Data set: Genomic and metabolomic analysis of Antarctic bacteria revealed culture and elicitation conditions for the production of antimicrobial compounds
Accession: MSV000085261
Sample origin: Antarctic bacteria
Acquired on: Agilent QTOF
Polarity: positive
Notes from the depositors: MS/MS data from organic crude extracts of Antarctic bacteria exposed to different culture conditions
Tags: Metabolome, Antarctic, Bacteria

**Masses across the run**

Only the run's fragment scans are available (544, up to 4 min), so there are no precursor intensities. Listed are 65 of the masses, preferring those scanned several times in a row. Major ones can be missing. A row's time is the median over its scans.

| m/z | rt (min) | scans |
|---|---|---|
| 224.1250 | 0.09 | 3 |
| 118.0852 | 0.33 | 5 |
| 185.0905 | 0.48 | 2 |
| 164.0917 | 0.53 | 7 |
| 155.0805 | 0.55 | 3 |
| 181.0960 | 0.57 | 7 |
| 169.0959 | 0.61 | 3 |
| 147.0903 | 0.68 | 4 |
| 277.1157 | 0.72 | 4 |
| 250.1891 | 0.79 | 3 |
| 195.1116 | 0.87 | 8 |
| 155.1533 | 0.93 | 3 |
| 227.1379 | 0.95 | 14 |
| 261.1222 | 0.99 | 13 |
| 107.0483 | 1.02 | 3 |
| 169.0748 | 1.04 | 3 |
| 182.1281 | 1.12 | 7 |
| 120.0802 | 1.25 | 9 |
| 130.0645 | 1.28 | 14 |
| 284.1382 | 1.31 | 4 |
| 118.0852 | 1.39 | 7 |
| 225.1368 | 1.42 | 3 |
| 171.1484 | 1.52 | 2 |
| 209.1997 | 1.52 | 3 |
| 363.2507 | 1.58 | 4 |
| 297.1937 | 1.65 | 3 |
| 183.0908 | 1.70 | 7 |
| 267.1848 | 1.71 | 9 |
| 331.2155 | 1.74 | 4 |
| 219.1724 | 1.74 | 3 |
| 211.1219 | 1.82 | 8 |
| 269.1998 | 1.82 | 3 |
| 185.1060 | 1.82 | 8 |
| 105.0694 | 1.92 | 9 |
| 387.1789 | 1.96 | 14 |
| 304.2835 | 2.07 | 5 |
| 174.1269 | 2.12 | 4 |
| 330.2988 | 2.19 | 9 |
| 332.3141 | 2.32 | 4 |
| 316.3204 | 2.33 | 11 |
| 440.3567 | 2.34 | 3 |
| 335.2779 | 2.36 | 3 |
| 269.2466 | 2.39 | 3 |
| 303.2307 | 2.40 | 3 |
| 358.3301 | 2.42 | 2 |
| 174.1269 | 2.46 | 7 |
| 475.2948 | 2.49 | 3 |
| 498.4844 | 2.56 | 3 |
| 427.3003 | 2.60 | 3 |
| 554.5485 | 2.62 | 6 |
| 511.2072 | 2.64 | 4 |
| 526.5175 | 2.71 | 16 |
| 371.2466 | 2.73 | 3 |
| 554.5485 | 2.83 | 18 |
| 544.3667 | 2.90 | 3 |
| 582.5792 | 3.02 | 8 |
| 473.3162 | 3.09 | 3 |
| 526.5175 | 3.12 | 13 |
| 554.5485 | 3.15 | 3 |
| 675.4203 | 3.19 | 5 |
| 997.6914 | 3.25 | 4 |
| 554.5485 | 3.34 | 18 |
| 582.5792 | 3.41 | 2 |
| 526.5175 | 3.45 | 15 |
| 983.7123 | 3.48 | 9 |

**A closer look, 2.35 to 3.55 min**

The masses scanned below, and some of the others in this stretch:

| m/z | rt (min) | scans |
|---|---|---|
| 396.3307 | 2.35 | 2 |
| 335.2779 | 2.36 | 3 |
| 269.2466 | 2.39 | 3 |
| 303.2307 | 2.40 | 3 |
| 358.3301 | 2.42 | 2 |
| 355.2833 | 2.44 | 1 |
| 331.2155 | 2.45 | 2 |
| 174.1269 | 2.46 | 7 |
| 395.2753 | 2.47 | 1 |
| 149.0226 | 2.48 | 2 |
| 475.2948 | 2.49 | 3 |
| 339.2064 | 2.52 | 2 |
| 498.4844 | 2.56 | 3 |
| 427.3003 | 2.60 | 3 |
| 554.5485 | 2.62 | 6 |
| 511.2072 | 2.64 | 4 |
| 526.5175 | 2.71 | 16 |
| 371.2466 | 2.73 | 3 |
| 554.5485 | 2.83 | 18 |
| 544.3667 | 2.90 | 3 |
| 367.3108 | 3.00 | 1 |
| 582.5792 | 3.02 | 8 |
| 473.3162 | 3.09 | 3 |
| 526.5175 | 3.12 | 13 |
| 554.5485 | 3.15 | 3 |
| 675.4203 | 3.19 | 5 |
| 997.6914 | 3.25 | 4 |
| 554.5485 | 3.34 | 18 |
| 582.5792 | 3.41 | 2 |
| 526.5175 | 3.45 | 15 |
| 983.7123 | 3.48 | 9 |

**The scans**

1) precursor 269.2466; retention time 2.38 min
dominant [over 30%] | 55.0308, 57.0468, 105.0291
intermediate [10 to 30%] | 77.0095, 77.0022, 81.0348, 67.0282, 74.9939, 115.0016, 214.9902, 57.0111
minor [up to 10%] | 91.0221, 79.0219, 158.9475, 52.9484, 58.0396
Ion formula C17H33O2+; adduct and structure open. This scan alone may not settle the call. Some main peaks are unassigned, so the spectrum may be mixed.

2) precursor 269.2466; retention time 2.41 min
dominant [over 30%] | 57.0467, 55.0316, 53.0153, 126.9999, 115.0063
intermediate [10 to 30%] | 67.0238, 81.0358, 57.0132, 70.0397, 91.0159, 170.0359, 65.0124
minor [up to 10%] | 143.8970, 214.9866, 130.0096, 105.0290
Best ion formula, uncertain: C17H33O2+. This scan alone may not settle the call. Some main peaks are unassigned, so the spectrum may be mixed.

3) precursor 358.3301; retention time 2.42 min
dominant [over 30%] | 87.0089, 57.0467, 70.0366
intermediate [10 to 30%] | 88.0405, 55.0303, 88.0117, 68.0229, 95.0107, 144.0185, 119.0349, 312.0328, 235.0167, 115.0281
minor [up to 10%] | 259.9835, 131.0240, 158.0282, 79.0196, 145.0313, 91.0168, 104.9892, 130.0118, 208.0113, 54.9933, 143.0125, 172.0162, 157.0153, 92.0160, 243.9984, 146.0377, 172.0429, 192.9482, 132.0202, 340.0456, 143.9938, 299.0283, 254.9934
Best ion formula, uncertain: C21H44NO3+. This scan alone may not settle the call. Some main peaks are unassigned, so the spectrum may be mixed.

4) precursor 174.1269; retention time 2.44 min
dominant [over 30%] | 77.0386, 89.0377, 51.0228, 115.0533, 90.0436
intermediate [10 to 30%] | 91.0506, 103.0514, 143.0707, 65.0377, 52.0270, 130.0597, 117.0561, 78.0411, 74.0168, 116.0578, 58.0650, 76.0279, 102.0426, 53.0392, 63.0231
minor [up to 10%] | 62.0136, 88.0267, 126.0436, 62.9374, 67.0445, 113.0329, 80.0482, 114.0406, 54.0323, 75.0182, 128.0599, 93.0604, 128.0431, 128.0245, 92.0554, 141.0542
Tentatively 2,2,4-Trimethyl-1,2-dihydroquinoline, CC1=CC(C)(C)Nc2ccccc21 (C12H15N, [M+H]+).
Annotated peaks: 51.0228 C4H3+ (C8H13N lost); 53.0392 C4H5+ (C8H11N lost); 58.0650 C3H8N+ (C9H8 lost); 63.0231 C5H3+ (C7H13N lost); 65.0377 C5H5+ (C7H11N lost); 77.0386 C6H5+ (C6H11N lost); 89.0377 C7H5+ (C5H11N lost); 115.0533 C9H7+ (C3H9N lost)
Structure candidates for C12H15N [M+H]+, most likely first: 2,2,4-Trimethyl-1,2-dihydroquinoline, CC1=CC(C)(C)Nc2ccccc21: 0.55; other: 0.45

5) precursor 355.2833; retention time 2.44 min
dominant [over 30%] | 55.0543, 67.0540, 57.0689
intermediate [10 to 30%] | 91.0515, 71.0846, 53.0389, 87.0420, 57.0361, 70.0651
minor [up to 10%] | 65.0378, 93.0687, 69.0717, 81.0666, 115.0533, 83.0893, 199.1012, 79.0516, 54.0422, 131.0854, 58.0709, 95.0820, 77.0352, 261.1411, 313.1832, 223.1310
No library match. Formula: undetermined. By mass alone: 71.0846 C5H11+, 70.0651 C4H8N+, 57.0689 C4H9+, 55.0543 C4H7+, 53.0389 C4H5+.

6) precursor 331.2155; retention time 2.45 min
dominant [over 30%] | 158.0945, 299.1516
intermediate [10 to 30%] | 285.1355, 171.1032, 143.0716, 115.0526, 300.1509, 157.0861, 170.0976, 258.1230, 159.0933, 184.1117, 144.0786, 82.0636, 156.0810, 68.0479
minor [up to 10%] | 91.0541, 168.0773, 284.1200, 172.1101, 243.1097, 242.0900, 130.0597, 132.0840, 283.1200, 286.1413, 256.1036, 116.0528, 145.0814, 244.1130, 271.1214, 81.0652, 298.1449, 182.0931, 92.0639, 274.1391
Tentatively CN1C(=CC2=[N+](C)c3ccccc3C2(C)C)C(C)(C)c2ccccc21 (C23H27N2, [M]+).
Annotated peaks: 68.0479 C4H6N+; 82.0636 C5H8N+; 91.0541 C7H7+; 115.0526 C9H7+; 156.0810 C11H10N+ (C12H17N lost); 158.0945 C11H12N+ (C12H15N lost); 172.1101 C12H14N+ (C11H13N lost); 184.1117 C13H14N+ (C10H13N lost); 244.1130 C18H14N+ (C5H13N lost)
Structure candidates for C23H27N2 [M]+, most likely first: CN1C(=CC2=[N+](C)c3ccccc3C2(C)C)C(C)(C)c2ccccc21: 0.58; other: 0.42

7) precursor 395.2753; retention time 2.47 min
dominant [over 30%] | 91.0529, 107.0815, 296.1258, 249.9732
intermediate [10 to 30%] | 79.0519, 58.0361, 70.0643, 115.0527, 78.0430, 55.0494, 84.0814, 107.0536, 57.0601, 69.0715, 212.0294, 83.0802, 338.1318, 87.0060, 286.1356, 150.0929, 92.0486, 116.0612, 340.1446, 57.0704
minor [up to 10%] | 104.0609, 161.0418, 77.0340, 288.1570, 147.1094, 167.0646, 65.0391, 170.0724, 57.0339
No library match. Formula: undetermined. By mass alone: 87.0060 C3H3O3+, 84.0814 C5H10N+, 70.0643 C4H8N+, 65.0391 C5H5+, 57.0704 C4H9+. Commonly read as 84.0814 (lysine or pipecolate immonium), 70.0643 (proline immonium), though other structures fit.

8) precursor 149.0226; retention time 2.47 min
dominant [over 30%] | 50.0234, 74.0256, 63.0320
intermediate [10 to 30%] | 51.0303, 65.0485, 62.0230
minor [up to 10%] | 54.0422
Best ion formula, uncertain: C8H5O3+. Some main peaks are unassigned, so the spectrum may be mixed.

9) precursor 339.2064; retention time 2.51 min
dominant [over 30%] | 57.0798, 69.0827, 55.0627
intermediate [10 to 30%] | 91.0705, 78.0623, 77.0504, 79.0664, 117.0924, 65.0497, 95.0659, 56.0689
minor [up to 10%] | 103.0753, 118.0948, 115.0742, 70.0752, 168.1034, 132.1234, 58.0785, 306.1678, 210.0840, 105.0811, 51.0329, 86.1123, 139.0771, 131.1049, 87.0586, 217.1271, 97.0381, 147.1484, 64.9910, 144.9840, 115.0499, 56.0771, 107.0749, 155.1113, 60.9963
Best ion formula, uncertain: C21H27N2O2+. This scan alone may not settle the call. Some main peaks are unassigned, so the spectrum may be mixed.

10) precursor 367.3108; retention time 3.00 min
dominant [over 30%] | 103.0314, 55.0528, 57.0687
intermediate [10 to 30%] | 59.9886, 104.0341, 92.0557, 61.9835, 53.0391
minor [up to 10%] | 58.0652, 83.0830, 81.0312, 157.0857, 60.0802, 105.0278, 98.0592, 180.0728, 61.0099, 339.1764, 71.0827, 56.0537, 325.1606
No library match. Formula: undetermined. By mass alone: 60.0802 C3H10N+, 58.0652 C3H8N+, 57.0687 C4H9+, 55.0528 C4H7+, 53.0391 C4H5+.

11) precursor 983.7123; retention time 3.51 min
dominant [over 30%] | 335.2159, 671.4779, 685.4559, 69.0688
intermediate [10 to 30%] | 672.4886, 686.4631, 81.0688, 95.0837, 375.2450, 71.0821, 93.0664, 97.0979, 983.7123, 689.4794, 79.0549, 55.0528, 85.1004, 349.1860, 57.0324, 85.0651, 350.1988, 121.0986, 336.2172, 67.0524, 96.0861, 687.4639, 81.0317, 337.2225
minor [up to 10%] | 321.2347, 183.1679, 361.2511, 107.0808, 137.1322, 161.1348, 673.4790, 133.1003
Likely formula C57H100O11 ([M+Na]+, ion C57H100NaO11+).
Annotated peaks: 55.0528 C4H7+; 57.0324 C3H5O+; 69.0688 C5H9+; 79.0549 C6H7+; 85.0651 C5H9O+; 85.1004 C6H13+; 133.1003 C10H13+; 137.1322 C10H17+; 335.2159 C18H32NaO4+; 349.1860 C16H29O8+; 671.4779 C39H68NaO7+; 673.4790 C35H70NaO10+; 983.7123 C57H100NaO11+ (precursor)

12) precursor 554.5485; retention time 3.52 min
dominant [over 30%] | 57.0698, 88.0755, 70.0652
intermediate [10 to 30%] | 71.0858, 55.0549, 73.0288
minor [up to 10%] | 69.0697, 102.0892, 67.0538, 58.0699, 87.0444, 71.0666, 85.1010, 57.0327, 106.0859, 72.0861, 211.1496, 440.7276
Best ion formula, uncertain: C35H72NO3+.
Annotated peaks: 55.0549 C4H7+; 57.0698 C4H9+; 67.0538 C5H7+; 69.0697 C5H9+; 71.0858 C5H11+; 73.0288 C3H5O2+; 85.1010 C6H13+; 87.0444 C4H7O2+

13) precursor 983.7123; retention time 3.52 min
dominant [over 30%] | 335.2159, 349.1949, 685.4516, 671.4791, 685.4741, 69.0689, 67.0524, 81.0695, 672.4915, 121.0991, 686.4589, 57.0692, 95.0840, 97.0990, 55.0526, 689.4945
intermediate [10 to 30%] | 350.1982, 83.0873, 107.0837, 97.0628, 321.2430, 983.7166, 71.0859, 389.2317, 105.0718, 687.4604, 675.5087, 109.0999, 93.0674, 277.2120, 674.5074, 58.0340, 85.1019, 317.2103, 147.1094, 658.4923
Best ion formula, uncertain: C57H100NaO11+.
Annotated peaks: 55.0526 C4H7+; 57.0692 C4H9+; 69.0689 C5H9+; 71.0859 C5H11+; 81.0695 C6H9+; 85.1019 C6H13+; 97.0628 C4H10NaO+; 277.2120 C16H30NaO2+; 321.2430 C20H33O3+; 335.2159 C18H32NaO4+; 983.7166 C57H100NaO11+ (precursor)

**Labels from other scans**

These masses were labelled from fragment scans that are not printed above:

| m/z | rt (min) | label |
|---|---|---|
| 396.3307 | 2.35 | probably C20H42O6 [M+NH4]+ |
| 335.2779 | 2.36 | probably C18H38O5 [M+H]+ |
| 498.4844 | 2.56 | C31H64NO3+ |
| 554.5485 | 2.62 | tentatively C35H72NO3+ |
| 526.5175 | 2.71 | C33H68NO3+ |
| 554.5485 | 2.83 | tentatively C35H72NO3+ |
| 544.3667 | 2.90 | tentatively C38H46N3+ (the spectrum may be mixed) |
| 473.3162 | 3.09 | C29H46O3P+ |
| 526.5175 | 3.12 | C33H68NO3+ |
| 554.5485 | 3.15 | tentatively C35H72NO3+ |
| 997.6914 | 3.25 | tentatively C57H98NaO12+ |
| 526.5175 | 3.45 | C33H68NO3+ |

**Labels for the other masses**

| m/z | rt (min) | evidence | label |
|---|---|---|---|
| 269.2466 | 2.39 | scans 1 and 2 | probably C17H33O2+ (the spectrum may be mixed) |
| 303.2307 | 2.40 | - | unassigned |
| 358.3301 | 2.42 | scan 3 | tentatively C21H44NO3+ (the spectrum may be mixed) |
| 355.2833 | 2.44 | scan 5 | unassigned |
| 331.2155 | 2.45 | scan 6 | tentatively CN1C(=CC2=[N+](C)c3ccccc3C2(C)C)C(C)(C)c2ccccc21, C23H27N2 [M]+, usually a lab contaminant |
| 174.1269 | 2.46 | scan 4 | tentatively 2,2,4-Trimethyl-1,2-dihydroquinoline, C12H15N [M+H]+, usually a lab contaminant |
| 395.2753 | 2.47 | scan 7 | unassigned |
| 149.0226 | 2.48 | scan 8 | tentatively C8H5O3+ (the spectrum may be mixed) |
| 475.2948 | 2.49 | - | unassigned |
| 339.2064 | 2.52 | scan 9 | tentatively C21H27N2O2+ (the spectrum may be mixed) |
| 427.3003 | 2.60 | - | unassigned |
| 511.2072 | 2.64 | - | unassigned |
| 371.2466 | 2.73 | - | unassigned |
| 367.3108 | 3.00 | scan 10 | unassigned |
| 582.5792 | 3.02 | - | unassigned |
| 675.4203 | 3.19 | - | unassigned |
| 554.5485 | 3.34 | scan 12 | tentatively C35H72NO3+ |
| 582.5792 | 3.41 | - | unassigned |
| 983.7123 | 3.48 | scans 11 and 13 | probably C57H100O11 [M+Na]+ |